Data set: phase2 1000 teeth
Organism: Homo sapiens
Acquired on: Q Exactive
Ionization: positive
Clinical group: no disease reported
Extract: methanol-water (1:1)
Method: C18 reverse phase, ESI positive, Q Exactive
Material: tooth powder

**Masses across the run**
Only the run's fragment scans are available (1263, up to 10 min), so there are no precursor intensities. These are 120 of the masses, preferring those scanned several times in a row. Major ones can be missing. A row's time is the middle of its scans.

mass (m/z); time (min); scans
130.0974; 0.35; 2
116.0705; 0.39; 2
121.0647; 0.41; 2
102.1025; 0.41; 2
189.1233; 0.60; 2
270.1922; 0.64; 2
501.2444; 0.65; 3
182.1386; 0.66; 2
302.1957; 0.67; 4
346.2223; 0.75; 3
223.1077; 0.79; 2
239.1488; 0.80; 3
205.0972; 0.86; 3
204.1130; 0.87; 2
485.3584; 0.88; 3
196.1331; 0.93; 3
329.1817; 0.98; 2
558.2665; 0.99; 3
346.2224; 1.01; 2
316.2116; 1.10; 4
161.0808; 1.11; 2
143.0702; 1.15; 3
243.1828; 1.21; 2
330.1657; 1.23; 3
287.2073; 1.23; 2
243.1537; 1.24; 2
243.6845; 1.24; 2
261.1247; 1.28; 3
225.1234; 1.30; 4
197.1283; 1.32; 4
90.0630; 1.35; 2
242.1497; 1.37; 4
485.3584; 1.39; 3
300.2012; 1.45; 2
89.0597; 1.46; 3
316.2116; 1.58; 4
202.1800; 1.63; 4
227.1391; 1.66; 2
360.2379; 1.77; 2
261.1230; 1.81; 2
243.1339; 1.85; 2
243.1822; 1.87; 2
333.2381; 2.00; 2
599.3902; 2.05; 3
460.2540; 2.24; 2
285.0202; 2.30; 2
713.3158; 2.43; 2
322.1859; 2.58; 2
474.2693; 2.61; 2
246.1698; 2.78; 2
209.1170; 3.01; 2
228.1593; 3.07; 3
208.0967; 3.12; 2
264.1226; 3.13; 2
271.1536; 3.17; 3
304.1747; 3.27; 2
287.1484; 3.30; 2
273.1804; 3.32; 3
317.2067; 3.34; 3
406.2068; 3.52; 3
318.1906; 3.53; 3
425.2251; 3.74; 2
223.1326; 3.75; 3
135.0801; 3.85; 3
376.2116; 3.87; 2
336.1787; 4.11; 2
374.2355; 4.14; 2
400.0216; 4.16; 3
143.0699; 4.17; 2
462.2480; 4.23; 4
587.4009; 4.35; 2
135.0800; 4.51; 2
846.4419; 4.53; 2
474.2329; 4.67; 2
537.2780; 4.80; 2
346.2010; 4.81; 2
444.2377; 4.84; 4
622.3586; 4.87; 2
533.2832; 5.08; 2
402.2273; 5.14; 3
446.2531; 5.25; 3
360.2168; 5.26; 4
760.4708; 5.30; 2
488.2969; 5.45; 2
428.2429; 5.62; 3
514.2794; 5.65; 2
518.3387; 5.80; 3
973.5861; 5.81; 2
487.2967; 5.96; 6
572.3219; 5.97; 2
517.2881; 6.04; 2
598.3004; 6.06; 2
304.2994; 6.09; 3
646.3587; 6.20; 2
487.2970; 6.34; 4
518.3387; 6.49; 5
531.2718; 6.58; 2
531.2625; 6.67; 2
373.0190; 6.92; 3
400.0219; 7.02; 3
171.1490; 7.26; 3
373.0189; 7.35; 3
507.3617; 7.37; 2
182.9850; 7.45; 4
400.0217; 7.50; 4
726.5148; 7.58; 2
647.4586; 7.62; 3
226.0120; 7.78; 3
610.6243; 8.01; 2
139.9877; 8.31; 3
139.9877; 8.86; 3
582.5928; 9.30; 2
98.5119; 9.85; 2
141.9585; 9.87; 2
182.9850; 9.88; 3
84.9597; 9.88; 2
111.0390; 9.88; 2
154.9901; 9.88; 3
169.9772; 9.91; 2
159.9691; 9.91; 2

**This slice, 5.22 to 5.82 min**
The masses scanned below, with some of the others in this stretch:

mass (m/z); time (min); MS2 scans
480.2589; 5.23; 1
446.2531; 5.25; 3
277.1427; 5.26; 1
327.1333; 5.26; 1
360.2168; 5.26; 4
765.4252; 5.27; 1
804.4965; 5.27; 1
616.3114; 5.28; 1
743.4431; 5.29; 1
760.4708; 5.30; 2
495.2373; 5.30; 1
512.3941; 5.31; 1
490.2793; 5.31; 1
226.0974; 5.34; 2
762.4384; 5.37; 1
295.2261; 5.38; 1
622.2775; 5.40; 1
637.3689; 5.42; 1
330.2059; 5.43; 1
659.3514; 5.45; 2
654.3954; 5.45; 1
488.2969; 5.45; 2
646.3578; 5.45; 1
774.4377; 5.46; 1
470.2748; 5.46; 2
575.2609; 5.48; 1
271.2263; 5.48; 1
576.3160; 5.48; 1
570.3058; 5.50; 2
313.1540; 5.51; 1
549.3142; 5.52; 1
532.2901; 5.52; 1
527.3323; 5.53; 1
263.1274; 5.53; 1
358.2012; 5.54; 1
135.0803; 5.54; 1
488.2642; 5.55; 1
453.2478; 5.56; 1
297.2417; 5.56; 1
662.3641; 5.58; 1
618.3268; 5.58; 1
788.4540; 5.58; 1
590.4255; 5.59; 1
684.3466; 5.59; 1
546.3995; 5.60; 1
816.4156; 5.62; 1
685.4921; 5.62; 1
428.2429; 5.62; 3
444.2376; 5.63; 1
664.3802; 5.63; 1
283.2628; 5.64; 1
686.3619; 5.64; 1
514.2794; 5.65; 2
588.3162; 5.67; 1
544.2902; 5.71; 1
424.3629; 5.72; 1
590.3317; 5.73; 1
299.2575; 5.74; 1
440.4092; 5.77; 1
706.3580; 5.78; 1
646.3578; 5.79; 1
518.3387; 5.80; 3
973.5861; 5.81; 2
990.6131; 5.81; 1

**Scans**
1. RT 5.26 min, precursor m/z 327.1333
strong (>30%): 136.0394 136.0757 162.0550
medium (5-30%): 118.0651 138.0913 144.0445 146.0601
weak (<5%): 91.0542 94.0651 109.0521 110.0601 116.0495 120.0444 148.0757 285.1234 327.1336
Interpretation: C18H19N2O4+; most likely C18H18N2O4 as [M+H]+. No structure assigned. (p = 1.00).
Chance of each structure for C18H18N2O4 [M+H]+:
CCOc1ccccc1NC(=O)C(=O)Nc1ccccc1C(C)=O (in silico) 0.11
other 0.89
Annotated peaks:
m/z 327.1336 precursor
m/z 162.0550 C9H8NO2+
m/z 148.0757 C9H10NO+
m/z 146.0601 C9H8NO+
m/z 144.0445 C9H6NO+
m/z 138.0913 C8H12NO+
m/z 136.0757 C8H10NO+
m/z 136.0394 C7H6NO2+
m/z 120.0444 C7H6NO+
m/z 118.0651 C8H8N+
m/z 116.0495 C8H6N+

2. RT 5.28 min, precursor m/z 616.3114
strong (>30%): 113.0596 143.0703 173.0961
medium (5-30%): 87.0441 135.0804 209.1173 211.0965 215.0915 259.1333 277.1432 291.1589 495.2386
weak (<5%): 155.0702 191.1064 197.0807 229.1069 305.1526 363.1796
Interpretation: C33H46NO10+; most likely C33H42O10 as [M+NH4]+. No structure assigned. (p = 0.95).
Annotated peaks:
m/z 495.2386 C29H35O7+
m/z 291.1589 C17H23O4+
m/z 277.1432 C16H21O4+
m/z 259.1333 C16H19O3+
m/z 229.1069 C11H17O5+
m/z 215.0915 C10H15O5+
m/z 211.0965 C11H15O4+
m/z 209.1173 C12H17O3+
m/z 197.0807 C10H13O4+
m/z 191.1064 C12H15O2+
m/z 173.0961 C12H13O+
m/z 155.0702 C8H11O3+
m/z 143.0703 C7H11O3+
m/z 135.0804 C9H11O+
m/z 113.0596 C6H9O2+
m/z 87.0441 C4H7O2+

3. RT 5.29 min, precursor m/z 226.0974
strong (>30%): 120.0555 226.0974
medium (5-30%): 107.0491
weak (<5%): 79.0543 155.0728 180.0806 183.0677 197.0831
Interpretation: Drometrizole, C13H11N3O, [M+H]+, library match (level 2). SMILES Cc1ccc(O)c(-n2nc3ccccc3n2)c1 Isomers are not excluded.
Annotated peaks:
m/z 226.0974 precursor
m/z 183.0677 C12H9NO+•
m/z 120.0555 C6H6N3+ (*n1nc2ccccc2n1)
m/z 107.0491 C7H7O+ (*c1cc(C)ccc1O)
m/z 79.0543 C6H7+

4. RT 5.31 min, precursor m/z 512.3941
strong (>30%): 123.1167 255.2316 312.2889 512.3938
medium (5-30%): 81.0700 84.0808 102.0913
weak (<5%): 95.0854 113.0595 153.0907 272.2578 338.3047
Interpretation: Best ion formula, uncertain: C29H54NO6+. (p = 0.77).
Annotated peaks:
m/z 512.3938 precursor
m/z 338.3047 C21H40NO2+
m/z 312.2889 C19H38NO2+
m/z 255.2316 C16H31O2+
m/z 123.1167 C9H15+
m/z 102.0913 C5H12NO+
m/z 84.0808 C5H10N+
m/z 81.0700 C6H9+

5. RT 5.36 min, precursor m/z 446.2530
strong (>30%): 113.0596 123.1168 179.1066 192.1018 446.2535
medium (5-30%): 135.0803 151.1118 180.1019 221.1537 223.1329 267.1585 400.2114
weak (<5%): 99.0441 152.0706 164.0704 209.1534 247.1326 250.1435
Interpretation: Ion formula C25H36NO6+; adduct and structure open. (p = 1.00).
Annotated peaks:
m/z 446.2535 precursor
m/z 400.2114 C23H30NO5+
m/z 267.1585 C15H23O4+
m/z 223.1329 C13H19O3+
m/z 221.1537 C14H21O2+
m/z 192.1018 C11H14NO2+
m/z 180.1019 C10H14NO2+
m/z 179.1066 C11H15O2+
m/z 164.0704 C9H10NO2+
m/z 151.1118 C10H15O+
m/z 135.0803 C9H11O+
m/z 123.1168 C9H15+
m/z 113.0596 C6H9O2+

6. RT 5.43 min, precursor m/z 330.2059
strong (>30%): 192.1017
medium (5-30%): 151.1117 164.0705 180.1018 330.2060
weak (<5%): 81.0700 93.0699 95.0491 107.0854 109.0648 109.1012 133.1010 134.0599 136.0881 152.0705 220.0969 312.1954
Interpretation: Ion formula C20H28NO3+; adduct and structure open. (p = 1.00).
Annotated peaks:
m/z 330.2060 precursor
m/z 192.1017 C11H14NO2+
m/z 180.1018 C10H14NO2+
m/z 164.0705 C9H10NO2+
m/z 152.0705 C8H10NO2+
m/z 151.1117 C10H15O+

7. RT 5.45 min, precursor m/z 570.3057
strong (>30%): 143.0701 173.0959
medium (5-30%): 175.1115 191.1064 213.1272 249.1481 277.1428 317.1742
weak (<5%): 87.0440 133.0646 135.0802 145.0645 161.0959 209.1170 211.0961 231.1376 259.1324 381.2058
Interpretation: C32H44NO8+; most likely C32H40O8 as [M+NH4]+. No structure assigned. (p = 0.97).
Annotated peaks:
m/z 317.1742 C19H25O4+
m/z 277.1428 C16H21O4+
m/z 249.1481 C15H21O3+
m/z 231.1376 C15H19O2+
m/z 213.1272 C15H17O+
m/z 191.1064 C12H15O2+
m/z 175.1115 C12H15O+
m/z 173.0959 C12H13O+
m/z 143.0701 C7H11O3+
m/z 87.0440 C4H7O2+

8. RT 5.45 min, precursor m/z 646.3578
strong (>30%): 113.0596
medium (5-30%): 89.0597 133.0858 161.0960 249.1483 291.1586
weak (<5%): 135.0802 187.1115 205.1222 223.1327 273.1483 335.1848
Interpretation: C35H48O10, [M+NH4]+: C=C(C)C(=O)OCCOCCOCCOc1ccc(C(C)(C)c2ccc(OCCOCCOCCOC(=O)C(=C)C)cc2)cc1 or an isomer (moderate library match).
Annotated peaks:
m/z 335.1848 C19H27O5+
m/z 291.1586 C17H23O4+
m/z 205.1222 C13H17O2+
m/z 161.0960 C11H13O+
m/z 135.0802 C9H11O+
m/z 113.0596 C6H9O2+

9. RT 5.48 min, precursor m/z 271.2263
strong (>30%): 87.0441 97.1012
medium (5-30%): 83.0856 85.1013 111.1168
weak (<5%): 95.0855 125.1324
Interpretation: Ion formula C16H31O3+; adduct and structure open. (p = 0.99). Likely class: Fatty Acyls.
Annotated peaks:
m/z 111.1168 C8H15+
m/z 97.1012 C7H13+
m/z 87.0441 C4H7O2+
m/z 85.1013 C6H13+
m/z 83.0856 C6H11+

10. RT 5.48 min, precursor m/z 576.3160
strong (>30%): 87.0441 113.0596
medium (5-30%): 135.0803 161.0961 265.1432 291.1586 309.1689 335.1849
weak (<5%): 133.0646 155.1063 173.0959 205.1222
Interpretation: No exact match. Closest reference: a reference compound, C=C(C)C(=O)OCCOCCOCCOc1ccc(C(C)(C)c2ccc(OCCOCCOCCOC(=O)C(=C)C)cc2)cc1 ([M+NH4]+ 646.3586), shifted by -70.0419 (-C4H6O). So [M+NH4]+ of C31H42O9. The scaffold is a hypothesis.
Annotated peaks:
m/z 335.1849 C19H27O5+
m/z 309.1689 C17H25O5+
m/z 291.1586 C17H23O4+
m/z 265.1432 C15H21O4+
m/z 205.1222 C13H17O2+
m/z 161.0961 C11H13O+
m/z 135.0803 C9H11O+
m/z 113.0596 C6H9O2+
m/z 87.0441 C4H7O2+

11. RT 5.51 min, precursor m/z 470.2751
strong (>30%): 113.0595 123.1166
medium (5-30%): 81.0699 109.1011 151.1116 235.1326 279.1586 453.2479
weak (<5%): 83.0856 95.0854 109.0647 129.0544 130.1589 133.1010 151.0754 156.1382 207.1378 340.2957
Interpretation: C24H40NO8+; most likely C24H36O8 as [M+NH4]+. No structure assigned. (p = 0.90).
Annotated peaks:
m/z 453.2479 C24H37O8+
m/z 279.1586 C16H23O4+
m/z 235.1326 C14H19O3+
m/z 207.1378 C13H19O2+
m/z 151.1116 C10H15O+
m/z 123.1166 C9H15+
m/z 113.0595 C6H9O2+
m/z 109.1011 C8H13+
m/z 81.0699 C6H9+

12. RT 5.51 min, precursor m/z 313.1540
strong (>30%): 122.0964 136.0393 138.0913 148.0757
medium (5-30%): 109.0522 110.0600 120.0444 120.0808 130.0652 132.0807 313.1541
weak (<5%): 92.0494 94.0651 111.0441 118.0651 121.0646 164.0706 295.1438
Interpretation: Level 2: Hostavin VSU P | C18H20N2O3 | [M+H]+ | CCOc1ccccc1NC(=O)C(=O)Nc1ccccc1CC No standard was run, so an isomer is possible.
Annotated peaks:
m/z 313.1541 precursor
m/z 148.0757 C9H10NO+ (*C(=O)Nc1ccccc1CC)
m/z 138.0913 C8H12NO+ (*Nc1ccccc1OCC)
m/z 136.0393 C7H6NO2+
m/z 132.0807 C9H10N+
m/z 130.0652 C9H8N+
m/z 122.0964 C8H12N+ (*Nc1ccccc1CC)
m/z 121.0646 C8H9O+ (*c1ccccc1OCC)
m/z 120.0808 C8H10N+ (*Nc1ccccc1CC)
m/z 120.0444 C7H6NO+
m/z 118.0651 C8H8N+
m/z 110.0600 C6H8NO+
m/z 94.0651 C6H8N+
m/z 92.0494 C6H6N+

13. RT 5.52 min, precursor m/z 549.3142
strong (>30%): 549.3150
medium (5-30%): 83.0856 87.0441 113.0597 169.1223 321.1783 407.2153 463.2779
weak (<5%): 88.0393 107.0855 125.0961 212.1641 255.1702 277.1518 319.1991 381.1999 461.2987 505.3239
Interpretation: C27H46N2NaO8+; most likely C27H46N2O8 as [M+Na]+. No structure assigned. (p = 0.91).
Annotated peaks:
m/z 549.3150 precursor
m/z 505.3239 C26H46N2NaO6+
m/z 463.2779 C23H40N2NaO6+
m/z 461.2987 C24H42N2NaO5+
m/z 407.2153 C19H32N2NaO6+
m/z 381.1999 C17H30N2NaO6+
m/z 321.1783 C15H26N2NaO4+
m/z 319.1991 C16H28N2NaO3+
m/z 277.1518 C13H22N2NaO3+
m/z 255.1702 C13H23N2O3+
m/z 212.1641 C12H22NO2+
m/z 169.1223 C10H17O2+
m/z 125.0961 C8H13O+
m/z 113.0597 C6H9O2+
m/z 107.0855 C8H11+
m/z 88.0393 C3H6NO2+
m/z 87.0441 C4H7O2+
m/z 83.0856 C6H11+

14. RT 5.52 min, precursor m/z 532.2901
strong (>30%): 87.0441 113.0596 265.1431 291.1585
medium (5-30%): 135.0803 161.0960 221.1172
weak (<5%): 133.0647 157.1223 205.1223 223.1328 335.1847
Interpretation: C29H42NO8+; most likely C29H38O8 as [M+NH4]+. No structure assigned. (p = 0.99).
Chance of each structure for C29H38O8 [M+NH4]+:
C=C(C)C(=O)OCCOCCOc1ccc(C(C)(C)c2ccc(OCCOCCOC(C)=O)cc2)cc1 (in silico) 0.22
other 0.78
Annotated peaks:
m/z 291.1585 C17H23O4+
m/z 265.1431 C15H21O4+
m/z 221.1172 C13H17O3+
m/z 161.0960 C11H13O+
m/z 135.0803 C9H11O+
m/z 113.0596 C6H9O2+
m/z 87.0441 C4H7O2+

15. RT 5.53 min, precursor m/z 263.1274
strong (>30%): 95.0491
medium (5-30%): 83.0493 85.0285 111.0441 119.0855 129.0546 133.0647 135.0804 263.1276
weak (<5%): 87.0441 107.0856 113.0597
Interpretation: Ion formula C15H19O4+; adduct and structure open. (p = 1.00).
Annotated peaks:
m/z 263.1276 precursor
m/z 135.0804 C9H11O+
m/z 133.0647 C9H9O+
m/z 129.0546 C6H9O3+
m/z 119.0855 C9H11+
m/z 113.0597 C6H9O2+
m/z 111.0441 C6H7O2+
m/z 107.0856 C8H11+
m/z 95.0491 C6H7O+
m/z 85.0285 C4H5O2+
m/z 83.0493 C5H7O+

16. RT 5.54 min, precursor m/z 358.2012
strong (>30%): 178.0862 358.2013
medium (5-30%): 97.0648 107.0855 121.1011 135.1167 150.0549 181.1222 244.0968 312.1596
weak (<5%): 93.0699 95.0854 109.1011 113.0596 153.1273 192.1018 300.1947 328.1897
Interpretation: Ion formula C21H28NO4+; adduct and structure open. (p = 1.00).
Annotated peaks:
m/z 358.2013 precursor
m/z 312.1596 C19H22NO3+
m/z 300.1947 C19H26NO2+
m/z 244.0968 C14H14NO3+
m/z 181.1222 C11H17O2+
m/z 178.0862 C10H12NO2+
m/z 153.1273 C10H17O+
m/z 150.0549 C8H8NO2+
m/z 135.1167 C10H15+
m/z 121.1011 C9H13+
m/z 113.0596 C6H9O2+
m/z 109.1011 C8H13+
m/z 107.0855 C8H11+
m/z 97.0648 C6H9O+
m/z 95.0854 C7H11+

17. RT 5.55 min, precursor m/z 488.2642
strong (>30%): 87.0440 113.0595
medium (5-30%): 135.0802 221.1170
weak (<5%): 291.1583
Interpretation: C27H38NO7+; most likely C27H34O7 as [M+NH4]+. No structure assigned. (p = 0.99).
Chance of each structure for C27H34O7 [M+NH4]+:
C=C(C)C(=O)OCCOCCOc1ccc(C(C)(C)c2ccc(OCCOC(C)=O)cc2)cc1 (in silico) 0.23
other 0.77
Annotated peaks:
m/z 291.1583 C17H23O4+
m/z 221.1170 C13H17O3+
m/z 135.0802 C9H11O+
m/z 113.0595 C6H9O2+
m/z 87.0440 C4H7O2+

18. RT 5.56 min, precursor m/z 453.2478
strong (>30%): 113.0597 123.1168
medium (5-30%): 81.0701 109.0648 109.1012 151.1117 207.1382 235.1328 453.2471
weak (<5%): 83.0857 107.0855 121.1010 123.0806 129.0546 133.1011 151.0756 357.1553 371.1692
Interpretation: Ion formula C24H37O8+; adduct and structure open. (p = 0.95).
Annotated peaks:
m/z 453.2471 precursor
m/z 357.1553 C17H25O8+
m/z 235.1328 C14H19O3+
m/z 207.1382 C13H19O2+
m/z 151.1117 C10H15O+
m/z 133.1011 C10H13+
m/z 129.0546 C6H9O3+
m/z 123.1168 C9H15+
m/z 113.0597 C6H9O2+
m/z 109.1012 C8H13+
m/z 109.0648 C7H9O+
m/z 81.0701 C6H9+

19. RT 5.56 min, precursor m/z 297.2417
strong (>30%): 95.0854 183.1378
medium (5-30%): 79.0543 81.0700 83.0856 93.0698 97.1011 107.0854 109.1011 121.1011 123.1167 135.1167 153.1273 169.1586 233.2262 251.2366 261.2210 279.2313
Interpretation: C18H33O3+; most likely C18H32O3 as [M+H]+. No structure assigned. (p = 0.81).
Annotated peaks:
m/z 279.2313 C18H31O2+
m/z 261.2210 C18H29O+
m/z 251.2366 C17H31O+
m/z 233.2262 C17H29+
m/z 183.1378 C11H19O2+
m/z 169.1586 C11H21O+
m/z 153.1273 C10H17O+
m/z 135.1167 C10H15+
m/z 123.1167 C9H15+
m/z 121.1011 C9H13+
m/z 109.1011 C8H13+
m/z 107.0854 C8H11+
m/z 97.1011 C7H13+
m/z 95.0854 C7H11+
m/z 93.0698 C7H9+
m/z 83.0856 C6H11+
m/z 81.0700 C6H9+
m/z 79.0543 C6H7+

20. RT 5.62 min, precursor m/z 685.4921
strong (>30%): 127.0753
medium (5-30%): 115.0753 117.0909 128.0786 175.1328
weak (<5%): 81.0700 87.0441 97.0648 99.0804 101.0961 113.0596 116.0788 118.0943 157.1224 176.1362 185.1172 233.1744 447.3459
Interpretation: Fragments with one fitting formula: 127.0753 C7H11O2+, 117.0909 C6H13O2+, 115.0753 C6H11O2+.

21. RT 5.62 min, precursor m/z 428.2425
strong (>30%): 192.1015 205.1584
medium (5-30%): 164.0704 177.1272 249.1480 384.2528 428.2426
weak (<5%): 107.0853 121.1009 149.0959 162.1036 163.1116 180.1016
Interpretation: Ion formula C25H34NO5+; adduct and structure open. (p = 0.98).
Annotated peaks:
m/z 428.2426 precursor
m/z 384.2528 C24H34NO3+
m/z 249.1480 C15H21O3+
m/z 205.1584 C14H21O+
m/z 192.1015 C11H14NO2+
m/z 177.1272 C12H17O+
m/z 164.0704 C9H10NO2+

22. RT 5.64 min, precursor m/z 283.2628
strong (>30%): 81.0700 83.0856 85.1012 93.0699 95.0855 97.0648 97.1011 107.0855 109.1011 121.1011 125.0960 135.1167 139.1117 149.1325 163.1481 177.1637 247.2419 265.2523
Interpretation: Ion formula C18H35O2+; adduct and structure open. (p = 1.00).
Annotated peaks:
m/z 265.2523 C18H33O+
m/z 247.2419 C18H31+
m/z 149.1325 C11H17+
m/z 139.1117 C9H15O+
m/z 135.1167 C10H15+
m/z 125.0960 C8H13O+
m/z 121.1011 C9H13+
m/z 109.1011 C8H13+
m/z 107.0855 C8H11+
m/z 97.1011 C7H13+
m/z 97.0648 C6H9O+
m/z 95.0855 C7H11+
m/z 93.0699 C7H9+
m/z 85.1012 C6H13+
m/z 83.0856 C6H11+
m/z 81.0700 C6H9+

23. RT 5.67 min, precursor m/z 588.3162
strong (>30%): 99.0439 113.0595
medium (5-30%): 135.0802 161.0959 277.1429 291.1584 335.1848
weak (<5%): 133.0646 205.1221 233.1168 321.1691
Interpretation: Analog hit: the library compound | C=C(C)C(=O)OCCOCCOCCOc1ccc(C(C)(C)c2ccc(OCCOCCOCCOC(=O)C(=C)C)cc2)cc1 | [M+NH4]+ | delta -58.0419 | -C3H6O. That gives C32H42O9 ([M+NH4]+). The formula is firmer than the structure.
Annotated peaks:
m/z 335.1848 C19H27O5+
m/z 321.1691 C18H25O5+
m/z 291.1584 C17H23O4+
m/z 277.1429 C16H21O4+
m/z 233.1168 C14H17O3+
m/z 205.1221 C13H17O2+
m/z 161.0959 C11H13O+
m/z 135.0802 C9H11O+
m/z 113.0595 C6H9O2+
m/z 99.0439 C5H7O2+

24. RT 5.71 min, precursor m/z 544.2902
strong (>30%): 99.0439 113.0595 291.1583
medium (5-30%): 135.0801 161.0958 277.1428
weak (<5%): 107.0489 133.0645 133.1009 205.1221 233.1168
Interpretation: C30H42NO8+; most likely C30H38O8 as [M+NH4]+. No structure assigned. (p = 0.98).
Chance of each structure for C30H38O8 [M+NH4]+:
C=CC(=O)OCCOCCOc1ccc(C(C)(C)c2ccc(OCCOCCOC(=O)C(=C)C)cc2)cc1 (in silico) 0.14
C=CC(=O)OCCCOCCOc1ccc(C(C)(C)c2ccc(OCCOCCOC(=O)C=C)cc2)cc1 (in silico) 0.04
other 0.82
Annotated peaks:
m/z 291.1583 C17H23O4+
m/z 277.1428 C16H21O4+
m/z 161.0958 C11H13O+
m/z 135.0801 C9H11O+
m/z 113.0595 C6H9O2+
m/z 99.0439 C5H7O2+

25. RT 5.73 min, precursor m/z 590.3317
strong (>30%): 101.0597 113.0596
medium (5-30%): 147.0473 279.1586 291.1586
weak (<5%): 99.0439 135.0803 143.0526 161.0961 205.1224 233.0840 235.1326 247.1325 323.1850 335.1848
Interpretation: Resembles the [M+NH4]+ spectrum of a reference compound (C=C(C)C(=O)OCCOCCOCCOc1ccc(C(C)(C)c2ccc(OCCOCCOCCOC(=O)C(=C)C)cc2)cc1, m/z 646.3586); the precursor differs by -C3H4O. So [M+NH4]+ of C32H44O9. The formula is firmer than the structure.
Annotated peaks:
m/z 335.1848 C19H27O5+
m/z 323.1850 C18H27O5+
m/z 291.1586 C17H23O4+
m/z 279.1586 C16H23O4+
m/z 235.1326 C14H19O3+
m/z 205.1224 C13H17O2+
m/z 161.0961 C11H13O+
m/z 135.0803 C9H11O+
m/z 113.0596 C6H9O2+
m/z 101.0597 C5H9O2+

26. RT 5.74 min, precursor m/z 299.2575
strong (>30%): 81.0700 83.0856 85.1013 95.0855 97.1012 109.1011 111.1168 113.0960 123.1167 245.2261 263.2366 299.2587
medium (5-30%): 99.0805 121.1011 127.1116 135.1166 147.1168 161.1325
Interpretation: Ion formula C18H35O3+; adduct and structure open. (p = 1.00).
Annotated peaks:
m/z 299.2587 precursor
m/z 263.2366 C18H31O+
m/z 245.2261 C18H29+
m/z 161.1325 C12H17+
m/z 147.1168 C11H15+
m/z 135.1166 C10H15+
m/z 127.1116 C8H15O+
m/z 123.1167 C9H15+
m/z 121.1011 C9H13+
m/z 113.0960 C7H13O+
m/z 111.1168 C8H15+
m/z 109.1011 C8H13+
m/z 99.0805 C6H11O+
m/z 97.1012 C7H13+
m/z 95.0855 C7H11+
m/z 85.1013 C6H13+
m/z 83.0856 C6H11+
m/z 81.0700 C6H9+

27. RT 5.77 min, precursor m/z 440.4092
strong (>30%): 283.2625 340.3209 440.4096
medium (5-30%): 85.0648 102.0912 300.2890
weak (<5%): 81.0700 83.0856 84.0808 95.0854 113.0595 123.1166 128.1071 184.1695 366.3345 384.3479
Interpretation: C27H54NO3+; most likely C27H53NO3 as [M+H]+. No structure assigned. (p = 0.97).
Chance of each structure for C27H53NO3 [M+H]+:
CCCCCCCCCCCCCCCC(=O)OCCN1C(C)(C)CC(O)CC1(C)C (in silico) 0.20
other 0.80
Annotated peaks:
m/z 440.4096 precursor
m/z 340.3209 C21H42NO2+
m/z 300.2890 C18H38NO2+
m/z 283.2625 C18H35O2+
m/z 123.1166 C9H15+
m/z 113.0595 C6H9O2+
m/z 102.0912 C5H12NO+
m/z 85.0648 C5H9O+
m/z 84.0808 C5H10N+

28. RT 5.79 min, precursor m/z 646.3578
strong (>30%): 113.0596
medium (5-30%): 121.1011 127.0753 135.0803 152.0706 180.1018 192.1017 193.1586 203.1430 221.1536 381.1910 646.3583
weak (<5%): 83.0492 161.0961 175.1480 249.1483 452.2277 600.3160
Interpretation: Ion formula C35H52NO10+; adduct and structure open. (p = 0.93).
Annotated peaks:
m/z 646.3583 precursor
m/z 381.1910 C20H29O7+
m/z 249.1483 C15H21O3+
m/z 221.1536 C14H21O2+
m/z 203.1430 C14H19O+
m/z 193.1586 C13H21O+
m/z 192.1017 C11H14NO2+
m/z 180.1018 C10H14NO2+
m/z 152.0706 C8H10NO2+
m/z 135.0803 C9H11O+
m/z 127.0753 C7H11O2+
m/z 121.1011 C9H13+
m/z 113.0596 C6H9O2+

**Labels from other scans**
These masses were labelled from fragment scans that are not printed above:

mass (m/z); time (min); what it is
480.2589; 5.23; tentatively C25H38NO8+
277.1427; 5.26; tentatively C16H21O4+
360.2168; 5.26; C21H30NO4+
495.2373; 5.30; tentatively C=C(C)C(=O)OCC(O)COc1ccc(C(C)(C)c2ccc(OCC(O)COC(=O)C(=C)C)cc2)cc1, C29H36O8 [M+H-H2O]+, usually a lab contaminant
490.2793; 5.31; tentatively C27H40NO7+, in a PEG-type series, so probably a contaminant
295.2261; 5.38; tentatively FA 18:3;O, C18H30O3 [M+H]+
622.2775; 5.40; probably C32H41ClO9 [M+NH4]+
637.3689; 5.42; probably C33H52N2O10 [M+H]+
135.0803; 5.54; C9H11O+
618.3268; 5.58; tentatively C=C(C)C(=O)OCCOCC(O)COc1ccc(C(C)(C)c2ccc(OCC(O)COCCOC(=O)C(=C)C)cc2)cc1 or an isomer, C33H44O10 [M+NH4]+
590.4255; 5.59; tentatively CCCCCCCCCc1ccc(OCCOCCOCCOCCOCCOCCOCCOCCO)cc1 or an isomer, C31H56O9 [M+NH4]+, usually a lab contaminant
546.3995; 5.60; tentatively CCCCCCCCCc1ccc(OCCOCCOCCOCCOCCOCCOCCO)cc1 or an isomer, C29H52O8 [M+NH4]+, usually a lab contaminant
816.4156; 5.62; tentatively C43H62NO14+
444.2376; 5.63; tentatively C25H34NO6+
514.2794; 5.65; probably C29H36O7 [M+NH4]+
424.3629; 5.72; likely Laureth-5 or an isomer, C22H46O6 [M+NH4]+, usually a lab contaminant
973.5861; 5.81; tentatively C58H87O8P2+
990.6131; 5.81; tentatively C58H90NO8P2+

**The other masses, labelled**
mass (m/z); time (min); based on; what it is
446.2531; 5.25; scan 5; C25H36NO6+, in a PEG-type series, so probably a contaminant
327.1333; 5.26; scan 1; probably C18H18N2O4 [M+H]+
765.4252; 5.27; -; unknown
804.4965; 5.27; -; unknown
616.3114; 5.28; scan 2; probably C33H42O10 [M+NH4]+
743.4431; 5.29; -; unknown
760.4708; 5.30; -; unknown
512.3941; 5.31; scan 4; tentatively C29H54NO6+
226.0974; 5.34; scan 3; putatively Drometrizole, C13H11N3O [M+H]+, usually a lab contaminant
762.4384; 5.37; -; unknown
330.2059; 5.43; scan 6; C20H28NO3+
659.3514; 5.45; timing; probably [M+Na]+ of the molecule that gives 637.3689 (C33H52N2O10)
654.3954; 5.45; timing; probably [M+NH4]+ of the molecule that gives 637.3689 (C33H52N2O10)
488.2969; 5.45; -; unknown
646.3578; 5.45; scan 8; tentatively C=C(C)C(=O)OCCOCCOCCOc1ccc(C(C)(C)c2ccc(OCCOCCOCCOC(=O)C(=C)C)cc2)cc1 or an isomer, C35H48O10 [M+NH4]+
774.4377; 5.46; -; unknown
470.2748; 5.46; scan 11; probably C24H36O8 [M+NH4]+
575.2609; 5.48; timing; probably [M+Na]+ of the molecule that gives 570.3058 (C32H40O8)
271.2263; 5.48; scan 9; C16H31O3+
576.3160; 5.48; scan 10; probably C31H42O9 [M+NH4]+
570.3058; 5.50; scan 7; probably C32H40O8 [M+NH4]+
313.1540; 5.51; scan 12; putatively Hostavin VSU P, C18H20N2O3 [M+H]+, usually a lab contaminant
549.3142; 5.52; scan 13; probably C27H46N2O8 [M+Na]+
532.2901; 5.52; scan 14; probably C29H38O8 [M+NH4]+
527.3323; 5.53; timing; probably [M+H]+ of the molecule that gives 549.3142 (C27H46N2O8)
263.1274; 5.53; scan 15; C15H19O4+
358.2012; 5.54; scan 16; C21H28NO4+
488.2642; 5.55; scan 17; probably C27H34O7 [M+NH4]+
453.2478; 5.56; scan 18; C24H37O8+
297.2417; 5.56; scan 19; probably C18H32O3 [M+H]+
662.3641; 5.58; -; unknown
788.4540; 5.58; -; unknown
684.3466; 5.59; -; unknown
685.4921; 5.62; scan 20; unknown
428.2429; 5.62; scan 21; C25H34NO5+
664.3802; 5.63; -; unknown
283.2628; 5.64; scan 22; C18H35O2+
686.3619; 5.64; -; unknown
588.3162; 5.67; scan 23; probably C32H42O9 [M+NH4]+
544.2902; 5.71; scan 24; probably C30H38O8 [M+NH4]+
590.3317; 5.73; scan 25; probably C32H44O9 [M+NH4]+
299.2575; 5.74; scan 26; C18H35O3+
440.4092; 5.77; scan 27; probably C27H53NO3 [M+H]+
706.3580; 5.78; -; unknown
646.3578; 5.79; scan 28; C35H52NO10+
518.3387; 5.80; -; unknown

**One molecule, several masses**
- At 5.42 min, 3 masses probably come from one molecule, C33H52N2O10: 637.3689 [M+H]+, 659.3514 [M+Na]+ and 654.3954 [M+NH4]+.
- At 5.50 min, 2 masses probably come from one molecule, C32H40O8: 570.3058 [M+NH4]+ and 575.2609 [M+Na]+.
- At 5.52 min, 2 masses probably come from one molecule, C27H46N2O8: 549.3142 [M+Na]+ and 527.3323 [M+H]+.